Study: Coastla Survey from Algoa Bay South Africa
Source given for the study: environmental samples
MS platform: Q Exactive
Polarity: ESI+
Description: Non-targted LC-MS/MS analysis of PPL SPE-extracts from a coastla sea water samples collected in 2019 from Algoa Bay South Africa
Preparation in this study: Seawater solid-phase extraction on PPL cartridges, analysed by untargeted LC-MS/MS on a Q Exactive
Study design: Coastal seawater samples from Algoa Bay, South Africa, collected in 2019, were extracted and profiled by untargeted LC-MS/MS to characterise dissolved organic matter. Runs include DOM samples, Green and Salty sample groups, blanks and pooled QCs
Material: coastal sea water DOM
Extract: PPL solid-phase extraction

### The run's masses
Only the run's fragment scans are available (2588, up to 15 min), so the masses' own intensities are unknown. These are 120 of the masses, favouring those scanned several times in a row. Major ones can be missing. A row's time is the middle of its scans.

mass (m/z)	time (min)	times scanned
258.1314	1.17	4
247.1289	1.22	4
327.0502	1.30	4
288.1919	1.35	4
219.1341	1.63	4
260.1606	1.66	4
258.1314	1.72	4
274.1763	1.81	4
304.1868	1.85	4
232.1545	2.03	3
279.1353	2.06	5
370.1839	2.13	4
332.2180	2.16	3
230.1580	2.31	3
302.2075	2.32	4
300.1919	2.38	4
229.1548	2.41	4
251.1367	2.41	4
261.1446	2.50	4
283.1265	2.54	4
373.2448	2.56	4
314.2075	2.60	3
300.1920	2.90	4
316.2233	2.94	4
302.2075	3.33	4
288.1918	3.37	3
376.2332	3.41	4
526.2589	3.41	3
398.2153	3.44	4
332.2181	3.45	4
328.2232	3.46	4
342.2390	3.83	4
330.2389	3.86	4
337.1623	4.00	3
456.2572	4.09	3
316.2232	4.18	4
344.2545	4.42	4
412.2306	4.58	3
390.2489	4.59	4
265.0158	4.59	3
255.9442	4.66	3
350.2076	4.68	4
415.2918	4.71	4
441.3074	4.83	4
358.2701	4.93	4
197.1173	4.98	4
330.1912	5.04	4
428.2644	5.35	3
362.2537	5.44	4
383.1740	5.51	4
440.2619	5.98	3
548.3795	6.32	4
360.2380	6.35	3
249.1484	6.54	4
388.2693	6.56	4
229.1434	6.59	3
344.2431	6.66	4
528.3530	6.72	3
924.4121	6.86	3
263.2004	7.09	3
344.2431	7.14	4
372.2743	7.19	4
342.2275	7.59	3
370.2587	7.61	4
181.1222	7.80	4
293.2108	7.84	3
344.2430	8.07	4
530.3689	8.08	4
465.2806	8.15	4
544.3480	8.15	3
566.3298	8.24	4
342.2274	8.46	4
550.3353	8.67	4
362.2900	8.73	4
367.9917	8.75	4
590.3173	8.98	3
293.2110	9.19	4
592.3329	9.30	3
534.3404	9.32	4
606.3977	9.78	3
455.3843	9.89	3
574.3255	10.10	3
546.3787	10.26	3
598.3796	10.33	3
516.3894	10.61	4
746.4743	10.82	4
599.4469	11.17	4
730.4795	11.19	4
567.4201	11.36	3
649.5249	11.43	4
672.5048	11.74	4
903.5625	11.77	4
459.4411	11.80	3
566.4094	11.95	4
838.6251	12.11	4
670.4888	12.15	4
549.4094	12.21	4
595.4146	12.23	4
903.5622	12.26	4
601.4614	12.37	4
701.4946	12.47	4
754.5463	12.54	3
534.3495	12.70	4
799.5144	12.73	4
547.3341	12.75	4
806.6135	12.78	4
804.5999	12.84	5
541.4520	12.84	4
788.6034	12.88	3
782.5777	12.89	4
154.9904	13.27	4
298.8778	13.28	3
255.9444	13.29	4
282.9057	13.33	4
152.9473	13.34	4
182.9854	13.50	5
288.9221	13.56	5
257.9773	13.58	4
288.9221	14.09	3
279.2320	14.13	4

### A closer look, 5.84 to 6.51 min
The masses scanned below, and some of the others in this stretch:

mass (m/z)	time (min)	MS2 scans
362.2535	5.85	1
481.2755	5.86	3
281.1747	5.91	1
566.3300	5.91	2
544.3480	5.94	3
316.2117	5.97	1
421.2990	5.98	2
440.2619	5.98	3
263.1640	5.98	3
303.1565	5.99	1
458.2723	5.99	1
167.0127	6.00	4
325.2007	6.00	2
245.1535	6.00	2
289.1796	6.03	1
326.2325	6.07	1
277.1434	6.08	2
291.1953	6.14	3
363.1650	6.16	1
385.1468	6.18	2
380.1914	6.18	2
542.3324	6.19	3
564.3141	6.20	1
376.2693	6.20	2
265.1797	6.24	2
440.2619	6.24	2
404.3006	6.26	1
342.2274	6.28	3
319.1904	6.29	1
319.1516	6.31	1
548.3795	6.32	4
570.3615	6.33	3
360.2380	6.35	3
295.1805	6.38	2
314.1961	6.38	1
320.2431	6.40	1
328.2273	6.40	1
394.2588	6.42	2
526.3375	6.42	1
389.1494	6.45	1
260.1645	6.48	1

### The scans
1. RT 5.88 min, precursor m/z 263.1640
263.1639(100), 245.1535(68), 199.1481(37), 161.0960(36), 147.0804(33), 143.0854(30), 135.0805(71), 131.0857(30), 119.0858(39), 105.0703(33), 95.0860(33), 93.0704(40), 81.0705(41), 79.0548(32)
Ion formula C16H23O3+; adduct and structure open.
Peaks: 79.0548 C6H7+; 81.0705 C6H9+; 93.0704 C7H9+; 95.0860 C7H11+; 105.0703 C8H9+; 119.0858 C9H11+; 131.0857 C10H11+; 135.0805 C9H11O+; 143.0854 C11H11+; 147.0804 C10H11O+; 161.0960 C11H13O+; 199.1481 C15H19+ (loss of CH2O2 + H2O); 245.1535 C16H21O2+ (loss of H2O); 263.1639 C16H23O3+ precursor

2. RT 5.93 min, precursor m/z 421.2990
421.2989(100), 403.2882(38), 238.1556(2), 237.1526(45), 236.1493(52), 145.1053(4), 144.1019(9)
Neutral losses: H2O to 403.2882. Low-mass fragments fit 144.1019 C7H14NO2+.

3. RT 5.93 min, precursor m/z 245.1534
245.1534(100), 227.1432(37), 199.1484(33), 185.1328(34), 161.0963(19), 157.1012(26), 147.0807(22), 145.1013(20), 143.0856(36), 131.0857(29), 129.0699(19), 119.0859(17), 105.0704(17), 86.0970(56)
Neutral losses: H2O to 227.1432, CH2O2 to 199.1484, C2H4O2 to 185.1328. Low-mass fragments fit 157.1012 C12H13+, 145.1013 C11H13+, 143.0856 C11H11+, 131.0857 C10H11+, 129.0699 C10H9+, 119.0859 C9H11+, 105.0704 C8H9+, 86.0970 C5H12N+.

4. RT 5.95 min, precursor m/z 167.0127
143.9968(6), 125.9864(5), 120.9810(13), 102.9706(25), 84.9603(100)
Reads as calcium adduct ion (CaC5H7N2O2+).

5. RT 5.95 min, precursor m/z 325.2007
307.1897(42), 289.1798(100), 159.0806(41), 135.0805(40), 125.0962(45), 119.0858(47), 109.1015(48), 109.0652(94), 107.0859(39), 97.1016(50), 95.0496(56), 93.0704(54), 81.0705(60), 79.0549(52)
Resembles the [M+H-H2O]+ spectrum of FA 18:2;O3 (m/z 311.2217); the precursor differs by +O -H2. Ion formula C18H29O5+. The formula is firmer than the structure.
Peaks: 79.0549 C6H7+; 81.0705 C6H9+; 93.0704 C7H9+; 95.0496 C6H7O+; 97.1016 C7H13+; 107.0859 C8H11+; 109.0652 C7H9O+; 109.1015 C8H13+; 119.0858 C9H11+; 125.0962 C8H13O+; 135.0805 C9H11O+; 159.0806 C11H11O+; 289.1798 C18H25O3+ (loss of 2 H2O)

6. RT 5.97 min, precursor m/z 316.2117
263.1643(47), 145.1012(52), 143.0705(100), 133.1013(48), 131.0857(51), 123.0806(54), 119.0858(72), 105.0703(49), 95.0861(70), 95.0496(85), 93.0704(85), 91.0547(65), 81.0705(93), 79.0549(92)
Likely formula C16H26O5 ([M+NH4]+, ion C16H30NO5+).
Peaks: 79.0549 C6H7+; 81.0705 C6H9+; 91.0547 C7H7+; 93.0704 C7H9+; 95.0496 C6H7O+; 95.0861 C7H11+; 105.0703 C8H9+; 119.0858 C9H11+; 123.0806 C8H11O+; 131.0857 C10H11+; 133.1013 C10H13+; 143.0705 C7H11O3+; 145.1012 C11H13+; 263.1643 C16H23O3+ (loss of 2 H2O + NH3)

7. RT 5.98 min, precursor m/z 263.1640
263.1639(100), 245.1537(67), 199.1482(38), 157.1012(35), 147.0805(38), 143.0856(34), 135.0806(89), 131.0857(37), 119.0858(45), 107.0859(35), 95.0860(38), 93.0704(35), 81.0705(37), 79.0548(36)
Appears at about the same time as scan 6, and together they fit one molecule, C16H26O5, as [M+NH4]+ there and [M+H-2H2O]+ here. So this ion is probably C16H23O3+.
Peaks: 79.0548 C6H7+; 81.0705 C6H9+; 93.0704 C7H9+; 95.0860 C7H11+; 107.0859 C8H11+; 119.0858 C9H11+; 131.0857 C10H11+; 135.0806 C9H11O+; 143.0856 C11H11+; 147.0805 C10H11O+; 157.1012 C12H13+; 199.1482 C15H19+ (loss of CH2O2 + H2O); 245.1537 C16H21O2+ (loss of H2O); 263.1639 C16H23O3+ precursor

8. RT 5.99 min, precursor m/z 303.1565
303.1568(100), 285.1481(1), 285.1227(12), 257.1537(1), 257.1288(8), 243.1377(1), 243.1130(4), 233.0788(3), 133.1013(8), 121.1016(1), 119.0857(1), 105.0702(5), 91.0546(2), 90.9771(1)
Best ion formula, uncertain: C16H24NaO4+.

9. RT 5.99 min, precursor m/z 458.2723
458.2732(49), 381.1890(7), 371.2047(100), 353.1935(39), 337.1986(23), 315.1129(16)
Formula candidates: C27H40NO3S+ 0.54; C21H41NNaO8+ 0.46. The first would be C27H39NO3S as [M+H]+. Under C27H40NO3S+: assigned ions: 381.1890 C24H29O2S+, 371.2047 C23H31O2S+, 353.1935 C23H29OS+, 337.1986 C23H29S+.

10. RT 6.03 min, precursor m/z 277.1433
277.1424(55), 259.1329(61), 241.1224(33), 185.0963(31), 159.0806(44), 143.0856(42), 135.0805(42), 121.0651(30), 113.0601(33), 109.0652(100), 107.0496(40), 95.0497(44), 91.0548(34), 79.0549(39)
Ion formula C16H21O4+; adduct and structure open.
Peaks: 79.0549 C6H7+; 91.0548 C7H7+; 95.0497 C6H7O+; 107.0496 C7H7O+; 109.0652 C7H9O+; 113.0601 C6H9O2+; 121.0651 C8H9O+; 135.0805 C9H11O+; 143.0856 C11H11+; 159.0806 C11H11O+; 185.0963 C13H13O+ (loss of C3H8O3); 241.1224 C16H17O2+ (loss of 2 H2O); 259.1329 C16H19O3+ (loss of H2O); 277.1424 C16H21O4+ precursor

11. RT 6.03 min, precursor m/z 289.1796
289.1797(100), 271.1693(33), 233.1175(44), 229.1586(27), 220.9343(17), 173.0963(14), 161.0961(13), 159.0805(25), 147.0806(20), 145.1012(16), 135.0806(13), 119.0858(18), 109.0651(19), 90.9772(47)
Ion formula C18H25O3+; adduct and structure open.
Peaks: 109.0651 C7H9O+; 119.0858 C9H11+; 135.0806 C9H11O+; 145.1012 C11H13+; 147.0806 C10H11O+; 159.0805 C11H11O+; 161.0961 C11H13O+; 173.0963 C12H13O+; 229.1586 C16H21O+ (loss of C2H4O2); 233.1175 C14H17O3+ (loss of C4H8); 271.1693 C18H23O2+ (loss of H2O); 289.1797 C18H25O3+ precursor

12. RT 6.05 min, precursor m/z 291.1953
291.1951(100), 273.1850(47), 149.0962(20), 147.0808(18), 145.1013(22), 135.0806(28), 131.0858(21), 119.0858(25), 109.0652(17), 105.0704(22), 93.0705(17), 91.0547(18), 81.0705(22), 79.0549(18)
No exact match. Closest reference: 8-[3-oxo-2-[(E)-pent-2-enyl]cyclopenten-1-yl]octanoic acid, CCC=CCC1=C(CCCCCCCC(=O)O)CCC1=O ([M+H]+ 293.2111), shifted by -2.0157 (-H2). Ion C18H27O3+, neutral C18H26O3. Likely change: two fewer hydrogens (one more ring or double bond). The formula is firmer than the structure.
Peaks: 79.0549 C6H7+; 81.0705 C6H9+; 91.0547 C7H7+; 93.0705 C7H9+; 105.0704 C8H9+; 109.0652 C7H9O+; 119.0858 C9H11+; 131.0858 C10H11+; 135.0806 C9H11O+; 145.1013 C11H13+; 147.0808 C10H11O+; 149.0962 C10H13O+; 273.1850 C18H25O2+ (loss of H2O); 291.1951 C18H27O3+ precursor

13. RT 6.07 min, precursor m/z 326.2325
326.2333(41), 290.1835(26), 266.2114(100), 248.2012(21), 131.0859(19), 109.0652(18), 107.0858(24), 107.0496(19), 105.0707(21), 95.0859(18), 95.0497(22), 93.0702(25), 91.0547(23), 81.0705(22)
Ion formula C18H32NO4+; adduct and structure open.
Peaks: 81.0705 C6H9+; 91.0547 C7H7+; 93.0702 C7H9+; 95.0497 C6H7O+; 95.0859 C7H11+; 105.0707 C8H9+; 107.0496 C7H7O+; 107.0858 C8H11+; 109.0652 C7H9O+; 131.0859 C10H11+; 248.2012 C16H26NO+ (loss of C2H6O3); 266.2114 C16H28NO2+ (loss of C2H4O2); 326.2333 C18H32NO4+ precursor

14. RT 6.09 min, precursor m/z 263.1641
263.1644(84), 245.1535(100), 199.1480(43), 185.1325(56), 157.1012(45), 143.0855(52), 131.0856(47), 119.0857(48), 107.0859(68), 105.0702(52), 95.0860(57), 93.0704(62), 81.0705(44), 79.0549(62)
Elutes with scan 6, and the two masses fit one molecule, C16H26O5, as [M+NH4]+ there and [M+H-2H2O]+ here. That would make the ion C16H23O3+.
Peaks: 79.0549 C6H7+; 81.0705 C6H9+; 93.0704 C7H9+; 95.0860 C7H11+; 105.0702 C8H9+; 107.0859 C8H11+; 119.0857 C9H11+; 131.0856 C10H11+; 143.0855 C11H11+; 157.1012 C12H13+; 185.1325 C14H17+ (loss of C2H6O3); 199.1480 C15H19+ (loss of CH2O2 + H2O); 245.1535 C16H21O2+ (loss of H2O); 263.1644 C16H23O3+ precursor

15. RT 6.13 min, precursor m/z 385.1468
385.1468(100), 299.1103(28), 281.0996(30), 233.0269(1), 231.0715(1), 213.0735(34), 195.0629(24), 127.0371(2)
Likely CC(O)CC(=O)OC(C)CC(=O)OC(C)CC(=O)OC(C)CC(=O)O (C16H26O9, [M+Na]+).
Peaks: 127.0371 C4H8NaO3+; 195.0629 C8H12NaO4+; 213.0735 C8H14NaO5+; 231.0715 C6H15O9+; 233.0269 C6H10NaO8+; 281.0996 C12H18NaO6+; 299.1103 C12H20NaO7+ (loss of C4H6O2); 385.1468 C16H26NaO9+ precursor
Chance of each structure for C16H26O9 [M+Na]+: 78% CC(O)CC(=O)OC(C)CC(=O)OC(C)CC(=O)OC(C)CC(=O)O; 22% other

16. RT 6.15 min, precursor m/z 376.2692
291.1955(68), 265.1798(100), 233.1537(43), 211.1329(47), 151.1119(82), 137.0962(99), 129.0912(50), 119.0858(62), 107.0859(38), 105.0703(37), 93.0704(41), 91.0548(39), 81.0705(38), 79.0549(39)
Likely formula C19H34O6 ([M+NH4]+, ion C19H38NO6+).
Peaks: 79.0549 C6H7+; 81.0705 C6H9+; 91.0548 C7H7+; 93.0704 C7H9+; 105.0703 C8H9+; 107.0859 C8H11+; 119.0858 C9H11+; 129.0912 C7H13O2+; 137.0962 C9H13O+; 151.1119 C10H15O+; 265.1798 C16H25O3+; 291.1955 C18H27O3+

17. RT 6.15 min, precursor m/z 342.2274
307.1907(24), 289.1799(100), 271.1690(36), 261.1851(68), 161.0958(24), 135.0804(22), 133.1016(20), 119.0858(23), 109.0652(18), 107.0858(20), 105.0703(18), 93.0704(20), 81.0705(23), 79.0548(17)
Likely formula C18H28O5 ([M+NH4]+, ion C18H32NO5+).
Peaks: 79.0548 C6H7+; 81.0705 C6H9+; 93.0704 C7H9+; 105.0703 C8H9+; 107.0858 C8H11+; 109.0652 C7H9O+; 119.0858 C9H11+; 133.1016 C10H13+; 135.0804 C9H11O+; 161.0958 C11H13O+; 261.1851 C17H25O2+; 271.1690 C18H23O2+; 289.1799 C18H25O3+ (loss of 2 H2O + NH3); 307.1907 C18H27O4+ (loss of H2O + NH3)

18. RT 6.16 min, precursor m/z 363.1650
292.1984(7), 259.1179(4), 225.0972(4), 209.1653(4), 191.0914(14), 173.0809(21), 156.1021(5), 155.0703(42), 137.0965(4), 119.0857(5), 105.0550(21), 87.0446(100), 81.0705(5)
Elutes with scan 15, and together they fit one molecule, C16H26O9, as [M+Na]+ there and [M+H]+ here. Tentatively CC(O)CC(=O)OC(C)CC(=O)OC(C)CC(=O)OC(C)CC(=O)O (C16H26O9, [M+H]+). Likely class: Carboxylic acids and derivatives.
Peaks: 81.0705 C6H9+; 87.0446 C4H7O2+; 105.0550 C4H9O3+; 119.0857 C9H11+; 137.0965 C9H13O+; 155.0703 C8H11O3+; 173.0809 C8H13O4+; 191.0914 C8H15O5+; 225.0972 C8H17O7+; 259.1179 C12H19O6+
Chance of each structure for C16H26O9 [M+H]+: 68% CC(O)CC(=O)OC(C)CC(=O)OC(C)CC(=O)OC(C)CC(=O)O; 32% other

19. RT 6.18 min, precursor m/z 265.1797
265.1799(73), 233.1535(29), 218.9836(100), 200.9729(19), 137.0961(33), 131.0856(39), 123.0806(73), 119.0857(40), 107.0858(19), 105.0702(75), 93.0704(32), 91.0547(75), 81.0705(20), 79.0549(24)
Ion formula C16H25O3+; adduct and structure open.
Peaks: 79.0549 C6H7+; 81.0705 C6H9+; 91.0547 C7H7+; 93.0704 C7H9+; 105.0702 C8H9+; 107.0858 C8H11+; 119.0857 C9H11+; 123.0806 C8H11O+; 131.0856 C10H11+; 137.0961 C9H13O+; 233.1535 C15H21O2+ (loss of CH4O); 265.1799 C16H25O3+ precursor

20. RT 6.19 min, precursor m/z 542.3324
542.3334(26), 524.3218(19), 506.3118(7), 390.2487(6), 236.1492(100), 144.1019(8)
Best ion formula, uncertain: C28H48NO9+.
Peaks: 144.1019 C7H14NO2+; 236.1492 C10H22NO5+; 390.2487 C19H36NO7+; 506.3118 C28H44NO7+ (loss of 2 H2O); 524.3218 C28H46NO8+ (loss of H2O); 542.3334 C28H48NO9+ precursor

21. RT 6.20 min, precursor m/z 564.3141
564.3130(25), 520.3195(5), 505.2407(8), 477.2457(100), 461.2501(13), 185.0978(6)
Likely formula C28H47NO9 ([M+Na]+, ion C28H47NNaO9+). Another ion of the same compound would help confirm this.
Peaks: 461.2501 C24H38NaO7+; 477.2457 C24H38NaO8+ (loss of C4H9NO); 505.2407 C25H38NaO9+ (loss of C3H9N); 564.3130 C28H47NNaO9+ precursor

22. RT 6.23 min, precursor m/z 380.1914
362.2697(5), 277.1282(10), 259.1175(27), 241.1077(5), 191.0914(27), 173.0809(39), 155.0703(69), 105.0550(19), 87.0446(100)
Appears at about the same time as scan 15, and together they fit one molecule, C16H26O9, as [M+Na]+ there and [M+NH4]+ here. Likely CC(O)CC(=O)OC(C)CC(=O)OC(C)CC(=O)OC(C)CC(=O)O (C16H26O9, [M+NH4]+). Likely class: Carboxylic acids and derivatives.
Peaks: 87.0446 C4H7O2+; 105.0550 C4H9O3+; 155.0703 C8H11O3+; 173.0809 C8H13O4+; 191.0914 C8H15O5+; 259.1175 C12H19O6+; 277.1282 C12H21O7+
Chance of each structure for C16H26O9 [M+NH4]+: 71% CC(O)CC(=O)OC(C)CC(=O)OC(C)CC(=O)OC(C)CC(=O)O; 29% other

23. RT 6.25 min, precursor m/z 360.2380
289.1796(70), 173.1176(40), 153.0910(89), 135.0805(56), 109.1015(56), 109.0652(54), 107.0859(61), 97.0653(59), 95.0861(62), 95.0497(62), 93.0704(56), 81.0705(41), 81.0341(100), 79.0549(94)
Likely formula C18H30O6 ([M+NH4]+, ion C18H34NO6+).
Peaks: 79.0549 C6H7+; 81.0341 C5H5O+; 81.0705 C6H9+; 93.0704 C7H9+; 95.0497 C6H7O+; 95.0861 C7H11+; 97.0653 C6H9O+; 107.0859 C8H11+; 109.0652 C7H9O+; 109.1015 C8H13+; 135.0805 C9H11O+; 153.0910 C9H13O2+; 173.1176 C9H17O3+; 289.1796 C18H25O3+

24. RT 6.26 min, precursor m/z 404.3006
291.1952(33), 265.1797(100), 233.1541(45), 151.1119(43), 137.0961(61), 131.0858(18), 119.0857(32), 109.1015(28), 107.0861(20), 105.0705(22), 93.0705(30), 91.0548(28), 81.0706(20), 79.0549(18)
Best ion formula, uncertain: C21H42NO6+.
Peaks: 79.0549 C6H7+; 81.0706 C6H9+; 91.0548 C7H7+; 93.0705 C7H9+; 105.0705 C8H9+; 107.0861 C8H11+; 109.1015 C8H13+; 119.0857 C9H11+; 131.0858 C10H11+; 137.0961 C9H13O+; 151.1119 C10H15O+; 291.1952 C18H27O3+

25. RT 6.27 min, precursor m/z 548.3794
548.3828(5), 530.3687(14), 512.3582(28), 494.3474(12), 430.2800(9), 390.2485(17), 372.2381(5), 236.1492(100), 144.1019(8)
Likely formula C28H53NO9 ([M+H]+, ion C28H54NO9+).
Peaks: 144.1019 C7H14NO2+; 236.1492 C10H22NO5+; 372.2381 C19H34NO6+; 390.2485 C19H36NO7+; 430.2800 C22H40NO7+; 494.3474 C28H48NO6+ (loss of 3 H2O); 512.3582 C28H50NO7+ (loss of 2 H2O); 530.3687 C28H52NO8+ (loss of H2O); 548.3828 C28H54NO9+ precursor

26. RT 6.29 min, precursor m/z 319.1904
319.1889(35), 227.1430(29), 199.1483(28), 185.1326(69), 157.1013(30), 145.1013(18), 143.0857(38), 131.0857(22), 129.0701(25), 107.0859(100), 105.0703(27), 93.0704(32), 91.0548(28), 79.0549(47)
Ion formula C19H27O4+; adduct and structure open.
Peaks: 79.0549 C6H7+; 91.0548 C7H7+; 93.0704 C7H9+; 105.0703 C8H9+; 107.0859 C8H11+; 129.0701 C10H9+; 131.0857 C10H11+; 143.0857 C11H11+; 145.1013 C11H13+; 157.1013 C12H13+; 185.1326 C14H17+; 199.1483 C15H19+; 227.1430 C16H19O+ (loss of C3H8O3); 319.1889 C19H27O4+ precursor

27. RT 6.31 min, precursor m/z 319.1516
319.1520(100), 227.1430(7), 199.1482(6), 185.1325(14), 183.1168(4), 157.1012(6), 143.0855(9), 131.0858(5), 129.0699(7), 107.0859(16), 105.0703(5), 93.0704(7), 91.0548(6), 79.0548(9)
Best ion formula, uncertain: C16H24NaO5+.
Peaks: 79.0548 C6H7+; 91.0548 C7H7+; 93.0704 C7H9+; 105.0703 C8H9+; 107.0859 C8H11+; 129.0699 C10H9+; 131.0858 C10H11+; 143.0855 C11H11+; 157.1012 C12H13+; 183.1168 C14H15+; 185.1325 C14H17+; 199.1482 C15H19+; 227.1430 C16H19O+; 319.1520 C16H24NaO5+ precursor

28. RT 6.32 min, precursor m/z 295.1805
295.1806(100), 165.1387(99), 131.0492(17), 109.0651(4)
Likely formula C19H22N2O ([M+H]+, ion C19H23N2O+).
Peaks: 109.0651 C7H9O+; 131.0492 C9H7O+; 165.1387 C10H17N2+; 295.1806 C19H23N2O+ precursor

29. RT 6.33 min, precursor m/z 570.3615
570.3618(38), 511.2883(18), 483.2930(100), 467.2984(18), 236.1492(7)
Elutes with scan 25, and together they fit one molecule, C28H53NO9, as [M+H]+ there and [M+Na]+ here. That would make the ion C28H53NNaO9+.
Peaks: 236.1492 C10H22NO5+; 467.2984 C24H44NaO7+; 483.2930 C24H44NaO8+ (loss of C4H9NO); 511.2883 C25H44NaO9+ (loss of C3H9N); 570.3618 C28H53NNaO9+ precursor

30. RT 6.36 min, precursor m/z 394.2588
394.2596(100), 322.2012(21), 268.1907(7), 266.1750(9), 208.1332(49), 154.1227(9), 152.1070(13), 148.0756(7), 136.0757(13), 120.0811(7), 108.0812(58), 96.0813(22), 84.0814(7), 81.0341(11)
Ion formula C22H36NO5+; adduct and structure open.
Peaks: 81.0341 C5H5O+; 84.0814 C5H10N+; 96.0813 C6H10N+; 108.0812 C7H10N+; 120.0811 C8H10N+; 136.0757 C8H10NO+; 148.0756 C9H10NO+; 152.1070 C9H14NO+; 154.1227 C9H16NO+; 208.1332 C12H18NO2+; 266.1750 C15H24NO3+; 268.1907 C15H26NO3+; 322.2012 C18H28NO4+ (loss of C4H8O); 394.2596 C22H36NO5+ precursor

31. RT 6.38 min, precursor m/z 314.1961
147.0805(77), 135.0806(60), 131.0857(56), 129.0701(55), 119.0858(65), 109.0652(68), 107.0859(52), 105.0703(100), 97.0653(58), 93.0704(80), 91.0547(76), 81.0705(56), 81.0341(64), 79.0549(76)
Likely formula C16H24O5 ([M+NH4]+, ion C16H28NO5+).
Peaks: 79.0549 C6H7+; 81.0341 C5H5O+; 81.0705 C6H9+; 91.0547 C7H7+; 93.0704 C7H9+; 97.0653 C6H9O+; 105.0703 C8H9+; 107.0859 C8H11+; 109.0652 C7H9O+; 119.0858 C9H11+; 129.0701 C10H9+; 131.0857 C10H11+; 135.0806 C9H11O+; 147.0805 C10H11O+

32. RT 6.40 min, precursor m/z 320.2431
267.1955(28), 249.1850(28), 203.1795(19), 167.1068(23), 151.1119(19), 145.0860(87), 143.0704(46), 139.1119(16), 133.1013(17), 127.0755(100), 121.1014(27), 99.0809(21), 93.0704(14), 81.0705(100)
Tentatively the lipid FA 16:1;O3 (C16H30O5, [M+NH4]+).
Peaks: 81.0705 C6H9+; 93.0704 C7H9+; 99.0809 C6H11O+; 121.1014 C9H13+; 127.0755 C7H11O2+; 133.1013 C10H13+; 139.1119 C9H15O+; 143.0704 C7H11O3+; 145.0860 C7H13O3+; 151.1119 C10H15O+; 167.1068 C10H15O2+; 203.1795 C15H23+; 249.1850 C16H25O2+; 267.1955 C16H27O3+ (loss of 2 H2O + NH3)

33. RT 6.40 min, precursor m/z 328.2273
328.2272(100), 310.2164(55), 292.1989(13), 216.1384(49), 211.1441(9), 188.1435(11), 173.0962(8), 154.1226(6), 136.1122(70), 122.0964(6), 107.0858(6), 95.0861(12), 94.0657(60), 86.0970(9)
Likely formula C21H29NO2 ([M+H]+, ion C21H30NO2+). Likely class: Phenol ethers.
Peaks: 86.0970 C5H12N+; 94.0657 C6H8N+; 95.0861 C7H11+; 107.0858 C8H11+; 122.0964 C8H12N+; 136.1122 C9H14N+; 154.1226 C9H16NO+; 173.0962 C12H13O+; 188.1435 C13H18N+; 216.1384 C14H18NO+; 310.2164 C21H28NO+ (loss of H2O); 328.2272 C21H30NO2+ precursor

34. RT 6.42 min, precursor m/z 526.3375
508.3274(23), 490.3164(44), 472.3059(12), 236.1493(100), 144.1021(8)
Ion formula C28H48NO8+; adduct and structure open.
Peaks: 144.1021 C7H14NO2+; 236.1493 C10H22NO5+; 472.3059 C28H42NO5+ (loss of 3 H2O); 490.3164 C28H44NO6+ (loss of 2 H2O); 508.3274 C28H46NO7+ (loss of H2O)

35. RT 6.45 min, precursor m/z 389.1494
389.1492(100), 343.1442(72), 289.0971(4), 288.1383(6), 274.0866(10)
Best ion formula, uncertain: C23H21N2O4+.
Peaks: 274.0866 C18H12NO2+; 288.1383 C20H18NO+; 289.0971 C18H13N2O2+; 343.1442 C22H19N2O2+ (loss of CH2O2); 389.1492 C23H21N2O4+ precursor

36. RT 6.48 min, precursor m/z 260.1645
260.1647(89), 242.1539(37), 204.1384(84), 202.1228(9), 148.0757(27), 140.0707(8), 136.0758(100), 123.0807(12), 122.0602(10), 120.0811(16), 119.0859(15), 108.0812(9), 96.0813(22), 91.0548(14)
Ion formula C16H22NO2+; adduct and structure open.
Peaks: 91.0548 C7H7+; 96.0813 C6H10N+; 108.0812 C7H10N+; 119.0859 C9H11+; 120.0811 C8H10N+; 122.0602 C7H8NO+; 123.0807 C8H11O+; 136.0758 C8H10NO+; 140.0707 C7H10NO2+; 148.0757 C9H10NO+; 202.1228 C13H16NO+ (loss of C3H6O); 204.1384 C13H18NO+ (loss of C3H4O); 242.1539 C16H20NO+ (loss of H2O); 260.1647 C16H22NO2+ precursor

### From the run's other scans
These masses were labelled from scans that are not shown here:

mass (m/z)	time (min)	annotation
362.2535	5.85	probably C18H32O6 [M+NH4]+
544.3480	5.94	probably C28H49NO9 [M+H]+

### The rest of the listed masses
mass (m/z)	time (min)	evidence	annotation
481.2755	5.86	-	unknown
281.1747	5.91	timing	probably [M+H-H2O]+ of the molecule that gives 316.2117 (C16H26O5)
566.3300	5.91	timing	probably [M+Na]+ of the molecule that gives 544.3480 (C28H49NO9)
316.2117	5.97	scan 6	probably C16H26O5 [M+NH4]+
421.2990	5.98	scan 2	unknown
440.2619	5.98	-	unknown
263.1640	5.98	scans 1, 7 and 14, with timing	probably [M+H-2H2O]+ of the molecule that gives 316.2117 (C16H26O5)
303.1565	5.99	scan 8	tentatively C16H24NaO4+
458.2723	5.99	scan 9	unknown
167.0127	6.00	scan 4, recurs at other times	probably a calcium adduct ion (perhaps background, or a peak's tail)
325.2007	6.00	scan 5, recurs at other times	C18H29O5+ (perhaps background, or a peak's tail)
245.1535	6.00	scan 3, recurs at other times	unknown (perhaps background, or a peak's tail)
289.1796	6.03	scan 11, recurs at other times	C18H25O3+ (perhaps background, or a peak's tail)
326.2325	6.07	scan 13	C18H32NO4+
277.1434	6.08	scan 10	C16H21O4+
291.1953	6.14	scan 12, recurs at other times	probably C18H26O3 [M+H]+ (perhaps background, or a peak's tail)
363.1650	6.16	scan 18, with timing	probably [M+H]+ of the molecule that gives 380.1914 (C16H26O9)
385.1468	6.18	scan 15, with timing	probably [M+Na]+ of the molecule that gives 380.1914 (C16H26O9)
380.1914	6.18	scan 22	likely CC(O)CC(=O)OC(C)CC(=O)OC(C)CC(=O)OC(C)CC(=O)O, C16H26O9 [M+NH4]+
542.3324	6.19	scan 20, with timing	probably [M+H]+ of the molecule that gives 564.3141 (C28H47NO9)
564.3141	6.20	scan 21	probably C28H47NO9 [M+Na]+
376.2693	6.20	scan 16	probably C19H34O6 [M+NH4]+
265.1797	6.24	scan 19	C16H25O3+
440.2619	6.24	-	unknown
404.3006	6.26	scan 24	tentatively C21H42NO6+
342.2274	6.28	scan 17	probably C18H28O5 [M+NH4]+
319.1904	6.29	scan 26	C19H27O4+
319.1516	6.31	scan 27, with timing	probably [M+Na]+ of the molecule that gives 314.1961 (C16H24O5)
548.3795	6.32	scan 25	probably C28H53NO9 [M+H]+
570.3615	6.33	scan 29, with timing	probably [M+Na]+ of the molecule that gives 548.3795 (C28H53NO9)
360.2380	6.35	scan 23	probably C18H30O6 [M+NH4]+
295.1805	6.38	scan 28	probably C19H22N2O [M+H]+
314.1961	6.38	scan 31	probably C16H24O5 [M+NH4]+
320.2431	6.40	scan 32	tentatively FA 16:1;O3, C16H30O5 [M+NH4]+
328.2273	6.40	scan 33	probably C21H29NO2 [M+H]+
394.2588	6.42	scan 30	C22H36NO5+
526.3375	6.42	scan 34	C28H48NO8+
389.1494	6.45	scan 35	tentatively C23H21N2O4+
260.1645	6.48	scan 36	C16H22NO2+

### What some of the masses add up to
- At 5.94 min, 2 masses probably come from one molecule, C28H49NO9: 544.3480 [M+H]+ and 566.3300 [M+Na]+.
- At 5.97 min, 3 masses probably come from one molecule, C16H26O5: 316.2117 [M+NH4]+, 281.1747 [M+H-H2O]+ and 263.1640 [M+H-2H2O]+.
- At 6.18 min, 3 masses probably come from one molecule, likely CC(O)CC(=O)OC(C)CC(=O)OC(C)CC(=O)OC(C)CC(=O)O (C16H26O9): 380.1914 [M+NH4]+, 363.1650 [M+H]+ and 385.1468 [M+Na]+.
- At 6.20 min, 2 masses probably come from one molecule, C28H47NO9: 564.3141 [M+Na]+ and 542.3324 [M+H]+.
- At 6.32 min, 2 masses probably come from one molecule, C28H53NO9: 548.3795 [M+H]+ and 570.3615 [M+Na]+.
- At 6.38 min, 2 masses probably come from one molecule, C16H24O5: 314.1961 [M+NH4]+ and 319.1516 [M+Na]+.